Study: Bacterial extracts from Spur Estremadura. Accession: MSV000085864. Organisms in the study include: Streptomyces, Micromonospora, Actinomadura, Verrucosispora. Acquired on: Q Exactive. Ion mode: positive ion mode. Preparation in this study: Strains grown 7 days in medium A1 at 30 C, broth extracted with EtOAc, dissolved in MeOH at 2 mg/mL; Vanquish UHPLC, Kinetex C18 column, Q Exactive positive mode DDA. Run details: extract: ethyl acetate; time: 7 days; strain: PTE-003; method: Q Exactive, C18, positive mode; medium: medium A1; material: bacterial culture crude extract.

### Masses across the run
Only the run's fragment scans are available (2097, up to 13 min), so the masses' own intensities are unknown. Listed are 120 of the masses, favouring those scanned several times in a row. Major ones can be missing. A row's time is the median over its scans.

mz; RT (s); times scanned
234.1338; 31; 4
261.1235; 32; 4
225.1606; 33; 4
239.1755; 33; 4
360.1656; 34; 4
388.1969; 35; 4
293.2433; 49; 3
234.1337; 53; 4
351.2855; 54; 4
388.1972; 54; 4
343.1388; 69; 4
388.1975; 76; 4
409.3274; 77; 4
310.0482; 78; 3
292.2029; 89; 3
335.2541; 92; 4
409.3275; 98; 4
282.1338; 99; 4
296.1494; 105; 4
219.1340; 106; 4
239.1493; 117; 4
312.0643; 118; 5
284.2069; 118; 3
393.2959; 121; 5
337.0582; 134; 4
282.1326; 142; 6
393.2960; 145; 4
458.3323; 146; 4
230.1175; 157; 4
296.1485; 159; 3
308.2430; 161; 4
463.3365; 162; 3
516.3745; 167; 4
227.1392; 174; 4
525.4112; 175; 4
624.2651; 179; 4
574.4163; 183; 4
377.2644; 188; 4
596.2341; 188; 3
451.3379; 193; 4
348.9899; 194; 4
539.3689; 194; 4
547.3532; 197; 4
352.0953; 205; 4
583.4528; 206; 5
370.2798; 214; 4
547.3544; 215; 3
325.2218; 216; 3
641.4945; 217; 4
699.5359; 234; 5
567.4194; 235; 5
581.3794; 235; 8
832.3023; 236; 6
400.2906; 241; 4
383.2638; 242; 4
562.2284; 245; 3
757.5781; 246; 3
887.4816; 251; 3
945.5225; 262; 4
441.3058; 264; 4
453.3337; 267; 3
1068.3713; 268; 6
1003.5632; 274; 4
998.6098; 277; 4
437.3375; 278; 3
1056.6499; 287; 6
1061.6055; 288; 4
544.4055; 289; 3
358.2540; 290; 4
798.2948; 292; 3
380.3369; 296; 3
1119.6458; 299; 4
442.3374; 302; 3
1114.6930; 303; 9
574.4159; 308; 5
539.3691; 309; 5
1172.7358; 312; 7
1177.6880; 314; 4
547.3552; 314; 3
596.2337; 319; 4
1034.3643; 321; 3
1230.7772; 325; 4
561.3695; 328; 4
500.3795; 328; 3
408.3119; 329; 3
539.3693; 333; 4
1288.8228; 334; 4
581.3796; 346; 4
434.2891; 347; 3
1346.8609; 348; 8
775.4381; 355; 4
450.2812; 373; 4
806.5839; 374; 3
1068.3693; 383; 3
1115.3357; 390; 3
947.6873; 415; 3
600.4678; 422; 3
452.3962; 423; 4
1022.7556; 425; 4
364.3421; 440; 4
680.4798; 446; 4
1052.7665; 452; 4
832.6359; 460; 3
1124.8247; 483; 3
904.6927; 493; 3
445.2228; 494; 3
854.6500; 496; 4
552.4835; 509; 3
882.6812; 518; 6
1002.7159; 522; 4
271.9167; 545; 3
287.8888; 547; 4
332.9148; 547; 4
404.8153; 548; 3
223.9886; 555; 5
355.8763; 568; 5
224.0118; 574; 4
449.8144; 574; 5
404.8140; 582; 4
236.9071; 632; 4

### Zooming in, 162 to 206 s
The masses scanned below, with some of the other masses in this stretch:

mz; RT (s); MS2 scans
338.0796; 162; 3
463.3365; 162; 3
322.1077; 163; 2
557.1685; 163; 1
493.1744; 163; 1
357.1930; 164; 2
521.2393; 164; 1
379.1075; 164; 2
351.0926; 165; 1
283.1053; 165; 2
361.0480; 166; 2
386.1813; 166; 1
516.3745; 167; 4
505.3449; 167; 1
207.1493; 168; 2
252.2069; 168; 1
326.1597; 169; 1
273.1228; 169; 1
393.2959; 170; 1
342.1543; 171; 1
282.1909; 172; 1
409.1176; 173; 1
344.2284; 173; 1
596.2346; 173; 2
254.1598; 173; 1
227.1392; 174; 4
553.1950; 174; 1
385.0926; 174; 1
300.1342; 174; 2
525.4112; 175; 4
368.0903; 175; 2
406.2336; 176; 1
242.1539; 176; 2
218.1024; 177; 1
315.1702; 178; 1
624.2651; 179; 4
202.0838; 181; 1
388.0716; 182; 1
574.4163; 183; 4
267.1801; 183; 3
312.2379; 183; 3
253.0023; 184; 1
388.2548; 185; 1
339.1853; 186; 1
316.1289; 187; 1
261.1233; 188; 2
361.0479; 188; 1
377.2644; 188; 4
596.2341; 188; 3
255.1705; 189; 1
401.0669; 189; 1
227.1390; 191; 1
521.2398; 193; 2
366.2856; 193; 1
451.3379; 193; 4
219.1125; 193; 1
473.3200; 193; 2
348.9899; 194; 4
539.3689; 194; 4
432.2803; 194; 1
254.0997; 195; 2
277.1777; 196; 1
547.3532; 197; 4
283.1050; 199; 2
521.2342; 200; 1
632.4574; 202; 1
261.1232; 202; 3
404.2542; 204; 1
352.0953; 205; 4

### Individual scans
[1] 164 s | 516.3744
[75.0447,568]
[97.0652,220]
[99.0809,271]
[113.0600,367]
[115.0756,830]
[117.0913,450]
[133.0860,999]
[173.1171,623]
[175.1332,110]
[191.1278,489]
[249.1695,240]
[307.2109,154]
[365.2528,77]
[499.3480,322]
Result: Ion C24H54NO10+, likely [M+NH4]+ of C24H50O10; structure open. Confidence 0.96.
Assigned peaks:
  75.0447: C3H7O2+
  97.0652: C6H9O+
  99.0809: C6H11O+
  113.0600: C6H9O2+
  115.0756: C6H11O2+
  117.0913: C6H13O2+
  133.0860: C6H13O3+
  173.1171: C9H17O3+
  175.1332: C9H19O3+
  191.1278: C9H19O4+
  249.1695: C12H25O5+
  499.3480: C24H51O10+ loss of NH3

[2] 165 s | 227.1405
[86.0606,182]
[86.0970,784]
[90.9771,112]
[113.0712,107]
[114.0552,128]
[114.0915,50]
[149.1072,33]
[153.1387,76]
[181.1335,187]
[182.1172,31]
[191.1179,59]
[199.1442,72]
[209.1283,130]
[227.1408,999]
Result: Ion C11H19N2O3+, likely [M+H]+ of C11H18N2O3; structure open. Confidence 0.83. Likely class: Carboxylic acids and derivatives.
Assigned peaks:
  86.0606: C4H8NO+
  86.0970: C5H12N+
  113.0712: C5H9N2O+
  114.0552: C5H8NO2+
  114.0915: C6H12NO+
  149.1072: C9H13N2+ loss of C2H6O3
  153.1387: C9H17N2+ loss of C2H2O3
  181.1335: C10H17N2O+ loss of CH2O2
  191.1179: C11H15N2O+ loss of 2 H2O
  199.1442: C10H19N2O2+ loss of CO
  209.1283: C11H17N2O2+ loss of H2O
  227.1408: C11H19N2O3+ precursor

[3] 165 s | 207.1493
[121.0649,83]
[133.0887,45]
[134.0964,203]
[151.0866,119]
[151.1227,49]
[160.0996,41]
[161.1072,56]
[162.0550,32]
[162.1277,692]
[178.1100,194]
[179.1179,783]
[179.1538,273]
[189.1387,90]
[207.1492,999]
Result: Composition C12H19N2O+; not identified further. Confidence 0.99. Likely class: Benzene and substituted derivatives.
Assigned peaks:
  121.0649: C8H9O+ loss of C4H10N2
  134.0964: C9H12N+ loss of C3H7NO
  151.0866: C8H11N2O+ loss of C4H8
  151.1227: C9H15N2+ loss of C3H4O
  161.1072: C10H13N2+ loss of C2H6O
  162.1277: C11H16N+ loss of CH3NO
  178.1100: C10H14N2O+•
  179.1179: C10H15N2O+ loss of C2H4
  179.1538: C11H19N2+ loss of CO
  189.1387: C12H17N2+ loss of H2O
  207.1492: C12H19N2O+ precursor

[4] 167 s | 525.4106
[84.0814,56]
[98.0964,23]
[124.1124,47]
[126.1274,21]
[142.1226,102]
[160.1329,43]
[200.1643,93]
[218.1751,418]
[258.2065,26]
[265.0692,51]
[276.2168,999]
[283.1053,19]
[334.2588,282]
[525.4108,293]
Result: Ion C26H57N2O8+, likely [M+H]+ of C26H56N2O8; structure open. Confidence 0.80. Likely class: Organooxygen compounds.
Structure candidates for C26H56N2O8 [M+H]+, most likely first:
  CC(O)COC(C)CN(CCN(CC(C)OCC(C)O)CC(C)OCC(C)O)CC(C)OCC(C)O, p=0.48
  CC(CO)OCC(C)N(CCN(CC(C)OC(C)CO)C(C)COC(C)CO)CC(C)OC(C)CO, p=0.04
  something else, p=0.48
Assigned peaks:
  84.0814: C5H10N+
  124.1124: C8H14N+
  142.1226: C8H16NO+
  160.1329: C8H18NO2+
  200.1643: C11H22NO2+
  218.1751: C11H24NO3+
  276.2168: C14H30NO4+
  334.2588: C17H36NO5+
  525.4108: C26H57N2O8+ precursor

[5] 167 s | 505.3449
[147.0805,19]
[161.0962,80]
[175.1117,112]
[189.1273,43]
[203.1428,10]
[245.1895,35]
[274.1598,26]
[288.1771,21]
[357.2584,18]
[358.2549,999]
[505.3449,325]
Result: Ranked ion formulas (unconfirmed): C29H49N2O3S+, score 0.12.

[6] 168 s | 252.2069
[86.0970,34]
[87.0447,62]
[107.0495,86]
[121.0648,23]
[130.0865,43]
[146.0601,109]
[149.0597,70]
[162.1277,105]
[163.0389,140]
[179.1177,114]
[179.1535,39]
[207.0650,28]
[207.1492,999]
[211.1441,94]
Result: Tentative composition C14H26N3O+. Confidence 0.65.
Assigned peaks:
  107.0495: C7H7O+
  162.1277: C11H16N+ loss of C3H10N2O
  179.1177: C10H15N2O+ loss of C4H11N
  207.1492: C12H19N2O+ loss of C2H7N

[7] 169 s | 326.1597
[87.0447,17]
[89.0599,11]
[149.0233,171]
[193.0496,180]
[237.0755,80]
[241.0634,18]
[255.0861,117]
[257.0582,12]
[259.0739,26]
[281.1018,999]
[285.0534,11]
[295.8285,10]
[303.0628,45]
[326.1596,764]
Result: Composition C16H24NO6+; not identified further. Confidence 0.97.
Assigned peaks:
  149.0233: C8H5O3+
  193.0496: C10H9O4+
  237.0755: C12H13O5+ loss of C4H11NO
  255.0861: C12H15O6+ loss of C4H9N
  281.1018: C14H17O6+ loss of C2H7N
  326.1596: C16H24NO6+ precursor

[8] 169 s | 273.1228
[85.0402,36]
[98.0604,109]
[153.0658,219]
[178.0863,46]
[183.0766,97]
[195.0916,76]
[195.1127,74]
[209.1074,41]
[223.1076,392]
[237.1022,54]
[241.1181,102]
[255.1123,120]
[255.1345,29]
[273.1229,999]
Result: Ion C15H17N2O3+, likely [M+H]+ of C15H16N2O3; structure open. Confidence 0.82.
Assigned peaks:
  85.0402: C3H5N2O+
  98.0604: C5H8NO+
  153.0658: C7H9N2O2+
  178.0863: C10H12NO2+ loss of C5H5NO
  183.0766: C8H11N2O3+ loss of C7H6
  195.0916: C13H11N2+ loss of C2H6O3
  209.1074: C14H13N2+ loss of CH2O2 + H2O
  223.1076: C11H15N2O3+ loss of C4H2
  237.1022: C15H13N2O+ loss of 2 H2O
  255.1123: C15H15N2O2+ loss of H2O
  273.1229: C15H17N2O3+ precursor

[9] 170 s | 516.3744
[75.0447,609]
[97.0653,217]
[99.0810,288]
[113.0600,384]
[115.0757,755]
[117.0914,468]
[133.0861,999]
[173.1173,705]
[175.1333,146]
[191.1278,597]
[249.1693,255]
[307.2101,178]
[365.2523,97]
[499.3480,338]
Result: Ion C24H54NO10+, likely [M+NH4]+ of C24H50O10; structure open. Confidence 0.96.
Assigned peaks:
  75.0447: C3H7O2+
  97.0653: C6H9O+
  99.0810: C6H11O+
  113.0600: C6H9O2+
  115.0757: C6H11O2+
  117.0914: C6H13O2+
  133.0861: C6H13O3+
  173.1173: C9H17O3+
  175.1333: C9H19O3+
  191.1278: C9H19O4+
  249.1693: C12H25O5+
  499.3480: C24H51O10+ loss of NH3

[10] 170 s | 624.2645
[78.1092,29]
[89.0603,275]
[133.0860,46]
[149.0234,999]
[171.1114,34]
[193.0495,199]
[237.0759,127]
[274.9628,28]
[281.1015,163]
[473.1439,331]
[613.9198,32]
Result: Ion C30H42NO13+, likely [M+NH4]+ of C30H38O13; structure open. Confidence 0.85.
Assigned peaks:
  89.0603: C4H9O2+
  133.0860: C6H13O3+
  149.0234: C8H5O3+
  193.0495: C10H9O4+
  237.0759: C12H13O5+
  281.1015: C14H17O6+

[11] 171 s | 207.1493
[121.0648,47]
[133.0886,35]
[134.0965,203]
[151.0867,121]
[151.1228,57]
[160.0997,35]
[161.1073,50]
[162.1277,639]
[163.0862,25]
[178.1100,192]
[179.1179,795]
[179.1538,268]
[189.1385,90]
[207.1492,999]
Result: Composition C12H19N2O+; not identified further. Confidence 0.99. Likely class: Benzene and substituted derivatives.
Assigned peaks:
  121.0648: C8H9O+ loss of C4H10N2
  134.0965: C9H12N+ loss of C3H7NO
  151.0867: C8H11N2O+ loss of C4H8
  151.1228: C9H15N2+ loss of C3H4O
  161.1073: C10H13N2+ loss of C2H6O
  162.1277: C11H16N+ loss of CH3NO
  178.1100: C10H14N2O+•
  179.1179: C10H15N2O+ loss of C2H4
  179.1538: C11H19N2+ loss of CO
  189.1385: C12H17N2+ loss of H2O
  207.1492: C12H19N2O+ precursor

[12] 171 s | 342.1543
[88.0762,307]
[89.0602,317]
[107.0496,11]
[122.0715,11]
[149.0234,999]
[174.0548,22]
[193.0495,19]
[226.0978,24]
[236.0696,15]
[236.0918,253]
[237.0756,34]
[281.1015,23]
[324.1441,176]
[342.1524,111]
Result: Ion C16H24NO7+, likely [M+H]+ of C16H23NO7; structure open. Confidence 1.00. Likely class: Benzene and substituted derivatives.
Structure candidates for C16H23NO7 [M+H]+, most likely first:
  O=C(OCCNCCO)c1ccccc1C(=O)OCCOCCO (in silico), p=0.14
  O=C(OCCNCCO)c1ccc(C(=O)OCCOCCO)cc1 (in silico), p=0.03
  something else, p=0.83
Assigned peaks:
  88.0762: C4H10NO+
  89.0602: C4H9O2+
  149.0234: C8H5O3+
  236.0918: C12H14NO4+
  324.1441: C16H22NO6+ loss of H2O
  342.1524: C16H24NO7+ precursor

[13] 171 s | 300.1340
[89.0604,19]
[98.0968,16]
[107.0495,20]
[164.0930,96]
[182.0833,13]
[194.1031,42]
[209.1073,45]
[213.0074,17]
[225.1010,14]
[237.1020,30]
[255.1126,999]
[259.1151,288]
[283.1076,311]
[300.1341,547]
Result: Ion C16H18N3O3+, likely [M+H]+ of C16H17N3O3; structure open. Confidence 0.89.
Assigned peaks:
  209.1073: C14H13N2+ loss of C2H5NO3
  255.1126: C15H15N2O2+ loss of CH3NO
  283.1076: C16H15N2O3+ loss of NH3
  300.1341: C16H18N3O3+ precursor

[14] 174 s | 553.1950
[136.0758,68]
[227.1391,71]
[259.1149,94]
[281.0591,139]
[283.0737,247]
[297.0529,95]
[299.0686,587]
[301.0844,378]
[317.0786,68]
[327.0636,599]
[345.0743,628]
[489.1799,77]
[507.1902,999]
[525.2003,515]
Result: Mass differences fit CO to 525.2003, CH2O2 to 507.1902.

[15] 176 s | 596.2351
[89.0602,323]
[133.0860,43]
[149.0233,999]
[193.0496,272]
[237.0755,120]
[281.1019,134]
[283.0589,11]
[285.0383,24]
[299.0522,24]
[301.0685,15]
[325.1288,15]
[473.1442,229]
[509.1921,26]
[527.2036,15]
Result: Ion C28H38NO13+, likely [M+NH4]+ of C28H34O13; structure open. Confidence 0.99.
Structure candidates for C28H34O13 [M+NH4]+, most likely first:
  O=C(OCCOCCO)c1ccccc1C(=O)OCCOCCOC(=O)c1ccccc1C(=O)OCCOCCO, p=0.16
  something else, p=0.84
Assigned peaks:
  89.0602: C4H9O2+
  133.0860: C6H13O3+
  149.0233: C8H5O3+
  193.0496: C10H9O4+
  237.0755: C12H13O5+
  281.1019: C14H17O6+

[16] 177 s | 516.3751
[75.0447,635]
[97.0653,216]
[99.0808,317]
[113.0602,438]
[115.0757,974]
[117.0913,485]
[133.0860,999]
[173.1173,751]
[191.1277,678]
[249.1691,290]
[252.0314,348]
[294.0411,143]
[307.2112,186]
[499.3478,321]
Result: Ion C24H54NO10+, likely [M+NH4]+ of C24H50O10; structure open. Confidence 0.94.
Assigned peaks:
  75.0447: C3H7O2+
  97.0653: C6H9O+
  99.0808: C6H11O+
  113.0602: C6H9O2+
  115.0757: C6H11O2+
  117.0913: C6H13O2+
  133.0860: C6H13O3+
  173.1173: C9H17O3+
  191.1277: C9H19O4+
  249.1691: C12H25O5+
  499.3478: C24H51O10+ loss of NH3

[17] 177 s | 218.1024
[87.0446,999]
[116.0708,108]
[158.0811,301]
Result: Ion C9H16NO5+, likely [M+H]+ of C9H15NO5; structure open. Confidence 0.97. Likely class: Carboxylic acids and derivatives.
Structure candidates for C9H15NO5 [M+H]+, most likely first:
  CC(=O)OCCN1CC(O)CC1C(=O)O (in silico), p=0.07
  2-[2-acetyloxyethyl(formyl)amino]ethyl acetate, CC(=O)OCCN(C=O)CCOC(C)=O, p=0.04
  something else, p=0.89
Assigned peaks:
  87.0446: C4H7O2+
  116.0708: C5H10NO2+
  158.0811: C7H12NO3+ loss of C2H4O2

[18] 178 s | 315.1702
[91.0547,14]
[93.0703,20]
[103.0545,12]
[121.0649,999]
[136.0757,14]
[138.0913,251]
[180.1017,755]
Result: Ion C18H23N2O3+, likely [M+H]+ of C18H22N2O3; structure open. Confidence 0.87.
Assigned peaks:
  121.0649: C8H9O+
  138.0913: C8H12NO+
  180.1017: C10H14NO2+

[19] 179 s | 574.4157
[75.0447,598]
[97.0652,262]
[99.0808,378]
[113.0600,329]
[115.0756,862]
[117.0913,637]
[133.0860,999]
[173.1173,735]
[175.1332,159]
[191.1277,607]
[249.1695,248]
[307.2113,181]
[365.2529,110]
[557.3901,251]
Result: Ion C27H60NO11+, likely [M+NH4]+ of C27H56O11; structure open. Confidence 0.95.
Assigned peaks:
  75.0447: C3H7O2+
  97.0652: C6H9O+
  99.0808: C6H11O+
  113.0600: C6H9O2+
  115.0756: C6H11O2+
  117.0913: C6H13O2+
  133.0860: C6H13O3+
  173.1173: C9H17O3+
  175.1332: C9H19O3+
  191.1277: C9H19O4+
  249.1695: C12H25O5+
  307.2113: C15H31O6+
  557.3901: C27H57O11+ loss of NH3

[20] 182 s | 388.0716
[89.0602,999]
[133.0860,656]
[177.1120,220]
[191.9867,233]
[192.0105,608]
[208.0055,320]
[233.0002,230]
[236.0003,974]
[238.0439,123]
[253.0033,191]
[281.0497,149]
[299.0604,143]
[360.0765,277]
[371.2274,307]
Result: Mass differences fit CO to 360.0765. Low-mass fragments fit 89.0602 C4H9O2+. Commonly read as 89.0602 (polyethylene glycol unit), though other structures fit. Ranked ion formulas (unconfirmed): C15H18NO9S+, score 0.12.

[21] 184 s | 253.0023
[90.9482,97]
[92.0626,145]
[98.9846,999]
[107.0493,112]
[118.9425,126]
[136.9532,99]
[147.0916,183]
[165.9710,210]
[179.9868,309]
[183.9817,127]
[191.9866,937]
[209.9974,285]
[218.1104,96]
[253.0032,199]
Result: Mass differences fit HNCO to 209.9974.

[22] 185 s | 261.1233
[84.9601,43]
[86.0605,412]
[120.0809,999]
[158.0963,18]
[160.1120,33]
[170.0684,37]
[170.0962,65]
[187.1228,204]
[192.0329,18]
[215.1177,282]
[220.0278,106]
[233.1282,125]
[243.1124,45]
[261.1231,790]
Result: Tentative: cyclo(-L-Phe-D-6-Hyp) (C14H16N2O3, [M+H]+), O=C1C(Cc2ccccc2)NC(=O)C2(O)CCCN12, or a close isomer. Compound class: Organic acids and derivatives > Carboxylic acids and derivatives.
Assigned peaks:
  86.0605: C4H8NO+
  120.0809: C8H10N+
  160.1120: C11H14N+
  170.0962: C12H12N+ loss of C2H5NO3
  187.1228: C12H15N2+ loss of C2H2O3
  215.1177: C13H15N2O+ loss of CH2O2
  261.1231: C14H17N2O3+ precursor

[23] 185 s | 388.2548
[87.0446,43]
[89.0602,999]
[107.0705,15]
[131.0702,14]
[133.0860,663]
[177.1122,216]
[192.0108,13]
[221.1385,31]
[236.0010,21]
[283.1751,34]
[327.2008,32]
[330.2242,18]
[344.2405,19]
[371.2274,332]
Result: C16H34O9, seen as [M+NH4]+; assigned to Octaethylene glycol, OCCOCCOCCOCCOCCOCCOCCOCCO. Confidence 0.91. Likely class: Organooxygen compounds.
Structure candidates for C16H34O9 [M+NH4]+, most likely first:
  Octaethylene glycol, OCCOCCOCCOCCOCCOCCOCCOCCO, p=0.91
  something else, p=0.09
Assigned peaks:
  87.0446: C4H7O2+
  89.0602: C4H9O2+ (piece *CCOCCO)
  133.0860: C6H13O3+ (piece *CCOCCOCCO)
  177.1122: C8H17O4+ (piece *CCOCCOCCOCCO)
  371.2274: C16H35O9+ loss of NH3

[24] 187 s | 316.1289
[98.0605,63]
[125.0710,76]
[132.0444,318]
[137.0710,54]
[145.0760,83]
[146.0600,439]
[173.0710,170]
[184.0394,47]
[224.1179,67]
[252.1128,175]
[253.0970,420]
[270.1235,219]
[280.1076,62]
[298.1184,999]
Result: Ion C16H18N3O4+, likely [M+H]+ of C16H17N3O4; structure open. Confidence 0.98.
Structure candidates for C16H17N3O4 [M+H]+, most likely first:
  Asperochramide D, O=C1NC(CC2(O)C(=O)Nc3ccccc32)C(=O)N2CCCC12, p=0.34
  O=C1C2CC3(O)c4cccc(O)c4NC3N2C(=O)C2CCCN12 (in silico), p=0.03
  something else, p=0.63
Assigned peaks:
  98.0605: C5H8NO+
  125.0710: C6H9N2O+
  132.0444: C8H6NO+
  137.0710: C7H9N2O+
  145.0760: C9H9N2+
  146.0600: C9H8NO+
  173.0710: C10H9N2O+
  184.0394: C11H6NO2+
  224.1179: C14H14N3+ loss of C2H4O4
  252.1128: C15H14N3O+ loss of CH2O2 + H2O
  253.0970: C15H13N2O2+ loss of CH5NO2
  270.1235: C15H16N3O2+ loss of CH2O2
  280.1076: C16H14N3O2+ loss of 2 H2O
  298.1184: C16H16N3O3+ loss of H2O

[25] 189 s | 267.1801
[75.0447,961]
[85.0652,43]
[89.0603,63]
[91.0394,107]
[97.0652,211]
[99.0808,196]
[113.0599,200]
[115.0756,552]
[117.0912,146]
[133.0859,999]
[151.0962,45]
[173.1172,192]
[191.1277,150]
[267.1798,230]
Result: Composition C12H27O6+; not identified further. Confidence 1.00.
Assigned peaks:
  75.0447: C3H7O2+
  85.0652: C5H9O+
  89.0603: C4H9O2+
  91.0394: C3H7O3+
  97.0652: C6H9O+
  99.0808: C6H11O+
  113.0599: C6H9O2+
  115.0756: C6H11O2+
  117.0912: C6H13O2+
  133.0859: C6H13O3+
  151.0962: C6H15O4+
  173.1172: C9H17O3+
  191.1277: C9H19O4+ loss of C3H8O2
  267.1798: C12H27O6+ precursor

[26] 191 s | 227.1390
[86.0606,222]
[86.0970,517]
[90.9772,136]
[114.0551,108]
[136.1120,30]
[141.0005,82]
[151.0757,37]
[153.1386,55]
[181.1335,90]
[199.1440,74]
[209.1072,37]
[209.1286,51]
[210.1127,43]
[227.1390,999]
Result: Ion C11H19N2O3+, likely [M+H]+ of C11H18N2O3; structure open. Confidence 0.93. Likely class: Carboxylic acids and derivatives.
Structure candidates for C11H18N2O3 [M+H]+, most likely first:
  CC(C)CC1NC(=O)C2C(O)CCN2C1=O, p=0.27
  cyclo(L-Leu-L-4-Hyp), CC(C)CC1NC(=O)C2CC(O)CN2C1=O, p=0.12
  cyclo(2-Hydroxy-Pro-Leu), CC(C)CC1NC(=O)C2(O)CCCN2C1=O, p=0.09
  CCC(C)C1NC(=O)C2C(O)CCN2C1=O, p=0.06
  CC(C)CC1N=C(O)C2CCC(O)N2C1=O, p=0.06
  something else, p=0.40
Assigned peaks:
  86.0606: C4H8NO+
  86.0970: C5H12N+
  114.0551: C5H8NO2+
  136.1120: C9H14N+ loss of C2H5NO3
  151.0757: C9H11O2+ loss of C2H8N2O
  153.1386: C9H17N2+ loss of C2H2O3
  181.1335: C10H17N2O+ loss of CH2O2
  199.1440: C10H19N2O2+ loss of CO
  209.1286: C11H17N2O2+ loss of H2O
  210.1127: C11H16NO3+ loss of NH3
  227.1390: C11H19N2O3+ precursor

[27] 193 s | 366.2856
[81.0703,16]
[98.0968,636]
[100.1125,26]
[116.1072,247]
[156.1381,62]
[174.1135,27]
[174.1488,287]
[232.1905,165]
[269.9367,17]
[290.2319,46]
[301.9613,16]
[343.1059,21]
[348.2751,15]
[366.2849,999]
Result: Ion C18H40NO6+, likely [M+H]+ of C18H39NO6; structure open. Confidence 0.95. Likely class: Organooxygen compounds.
Structure candidates for C18H39NO6 [M+H]+, most likely first:
  CC(O)COC(C)CN(CC(C)OCC(C)O)CC(C)OCC(C)O (in silico), p=0.16
  CC(CO)OC(C)CN(CC(C)OC(C)CO)CC(C)OC(C)CO, p=0.13
  something else, p=0.71
Assigned peaks:
  98.0968: C6H12N+
  100.1125: C6H14N+
  116.1072: C6H14NO+
  156.1381: C9H18NO+
  174.1135: C8H16NO3+
  174.1488: C9H20NO2+
  232.1905: C12H26NO3+
  290.2319: C15H32NO4+ loss of C3H8O2
  366.2849: C18H40NO6+ precursor

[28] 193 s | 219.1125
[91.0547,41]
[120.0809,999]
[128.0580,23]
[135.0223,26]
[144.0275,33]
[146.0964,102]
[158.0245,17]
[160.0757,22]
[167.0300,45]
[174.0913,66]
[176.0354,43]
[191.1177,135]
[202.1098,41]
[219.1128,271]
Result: Composition C12H15N2O2+; not identified further. Confidence 1.00. Likely class: Carboxylic acids and derivatives.
Structure candidates for C12H14N2O2 [M+H]+, most likely first:
  Cyclo(L-Phe-Ala), CC1NC(=O)C(Cc2ccccc2)NC1=O, p=0.46
  something else, p=0.54
Assigned peaks:
  91.0547: C7H7+
  120.0809: C8H10N+ loss of C4H5NO2
  146.0964: C10H12N+ loss of C2H3NO2
  174.0913: C11H12NO+ loss of CH3NO
  191.1177: C11H15N2O+ loss of CO
  219.1128: C12H15N2O2+ precursor

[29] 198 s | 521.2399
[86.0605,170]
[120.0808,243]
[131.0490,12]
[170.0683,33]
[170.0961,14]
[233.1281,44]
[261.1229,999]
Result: This mass peaks at the same time as that of scan 22, and together they fit one molecule, C14H16N2O3, as [M+H]+ there and [2M+H]+ here. So this ion is probably C28H33N4O6+.
Assigned peaks:
  86.0605: C4H8NO+
  120.0808: C8H10N+
  233.1281: C13H17N2O2+
  261.1229: C14H17N2O3+

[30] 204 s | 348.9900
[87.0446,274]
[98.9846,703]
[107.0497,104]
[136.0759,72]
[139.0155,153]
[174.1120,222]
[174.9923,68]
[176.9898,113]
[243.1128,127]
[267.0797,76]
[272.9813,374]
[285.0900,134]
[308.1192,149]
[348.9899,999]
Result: Tentative composition C9H18Cl3NaO4P+.

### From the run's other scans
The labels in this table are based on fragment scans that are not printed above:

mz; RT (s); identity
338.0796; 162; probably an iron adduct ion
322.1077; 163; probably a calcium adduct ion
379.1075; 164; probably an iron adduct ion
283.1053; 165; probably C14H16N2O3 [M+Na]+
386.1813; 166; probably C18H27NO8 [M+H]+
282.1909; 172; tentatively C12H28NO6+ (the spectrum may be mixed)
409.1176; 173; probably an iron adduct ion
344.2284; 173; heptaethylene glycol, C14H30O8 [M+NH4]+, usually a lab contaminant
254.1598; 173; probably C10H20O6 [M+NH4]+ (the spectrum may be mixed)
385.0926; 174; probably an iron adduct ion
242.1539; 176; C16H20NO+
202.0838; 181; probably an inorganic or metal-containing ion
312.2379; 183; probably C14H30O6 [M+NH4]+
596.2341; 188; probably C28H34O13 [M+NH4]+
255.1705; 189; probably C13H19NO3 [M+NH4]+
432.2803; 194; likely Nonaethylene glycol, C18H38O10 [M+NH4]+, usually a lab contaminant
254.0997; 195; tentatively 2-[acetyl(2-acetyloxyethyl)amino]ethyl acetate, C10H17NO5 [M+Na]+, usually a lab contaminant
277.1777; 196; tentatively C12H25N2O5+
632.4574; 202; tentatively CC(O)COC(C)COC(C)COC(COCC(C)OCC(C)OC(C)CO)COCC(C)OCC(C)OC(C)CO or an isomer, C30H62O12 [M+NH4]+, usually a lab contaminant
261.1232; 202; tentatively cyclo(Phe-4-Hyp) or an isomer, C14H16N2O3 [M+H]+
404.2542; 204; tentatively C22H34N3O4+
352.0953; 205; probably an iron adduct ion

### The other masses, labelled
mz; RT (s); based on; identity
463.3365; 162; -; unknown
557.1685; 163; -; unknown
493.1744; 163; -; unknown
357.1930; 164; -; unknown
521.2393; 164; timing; probably [2M+H]+ of the molecule that gives 283.1053 (C14H16N2O3)
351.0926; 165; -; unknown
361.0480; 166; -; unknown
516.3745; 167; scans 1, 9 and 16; probably C24H50O10 [M+NH4]+
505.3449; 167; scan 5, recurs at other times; unknown (perhaps background, or a peak's tail)
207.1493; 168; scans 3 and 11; C12H19N2O+
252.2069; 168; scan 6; tentatively C14H26N3O+
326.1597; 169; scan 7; C16H24NO6+
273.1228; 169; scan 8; probably C15H16N2O3 [M+H]+
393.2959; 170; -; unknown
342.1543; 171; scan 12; probably C16H23NO7 [M+H]+
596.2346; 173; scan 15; probably C28H34O13 [M+NH4]+
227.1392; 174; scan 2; probably C11H18N2O3 [M+H]+
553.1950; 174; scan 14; unknown
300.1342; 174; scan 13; probably C16H17N3O3 [M+H]+
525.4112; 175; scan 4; probably C26H56N2O8 [M+H]+
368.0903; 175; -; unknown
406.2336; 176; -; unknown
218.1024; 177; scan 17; probably C9H15NO5 [M+H]+
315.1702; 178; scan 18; probably C18H22N2O3 [M+H]+
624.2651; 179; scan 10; probably C30H38O13 [M+NH4]+
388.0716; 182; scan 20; unknown
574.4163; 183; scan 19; probably C27H56O11 [M+NH4]+
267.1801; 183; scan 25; C12H27O6+
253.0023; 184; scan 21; unknown
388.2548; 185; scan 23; Octaethylene glycol, C16H34O9 [M+NH4]+, usually a lab contaminant
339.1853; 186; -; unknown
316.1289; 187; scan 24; probably C16H17N3O4 [M+H]+
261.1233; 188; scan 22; tentatively cyclo(-L-Phe-D-6-Hyp) or an isomer, C14H16N2O3 [M+H]+
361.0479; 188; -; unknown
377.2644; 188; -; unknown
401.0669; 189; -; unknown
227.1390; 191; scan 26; probably C11H18N2O3 [M+H]+
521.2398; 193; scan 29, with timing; probably [2M+H]+ of the molecule that gives 261.1233 (tentatively cyclo(-L-Phe-D-6-Hyp) or an isomer)
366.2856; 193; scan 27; probably C18H39NO6 [M+H]+
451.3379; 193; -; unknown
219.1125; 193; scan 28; C12H15N2O2+
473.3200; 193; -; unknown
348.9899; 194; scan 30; tentatively C9H18Cl3NaO4P+
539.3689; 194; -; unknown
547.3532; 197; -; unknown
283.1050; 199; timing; probably [M+Na]+ of the molecule that gives 261.1232 (tentatively cyclo(Phe-4-Hyp) or an isomer)
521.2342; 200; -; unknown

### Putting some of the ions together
- At 165 s, 2 masses probably come from one molecule, C14H16N2O3: 283.1053 [M+Na]+ and 521.2393 [2M+H]+.
- At 188 s, 2 masses probably come from one molecule, tentatively cyclo(-L-Phe-D-6-Hyp) or an isomer (C14H16N2O3): 261.1233 [M+H]+ and 521.2398 [2M+H]+.
- At 202 s, 2 masses probably come from one molecule, tentatively cyclo(Phe-4-Hyp) or an isomer (C14H16N2O3): 261.1232 [M+H]+ and 283.1050 [M+Na]+.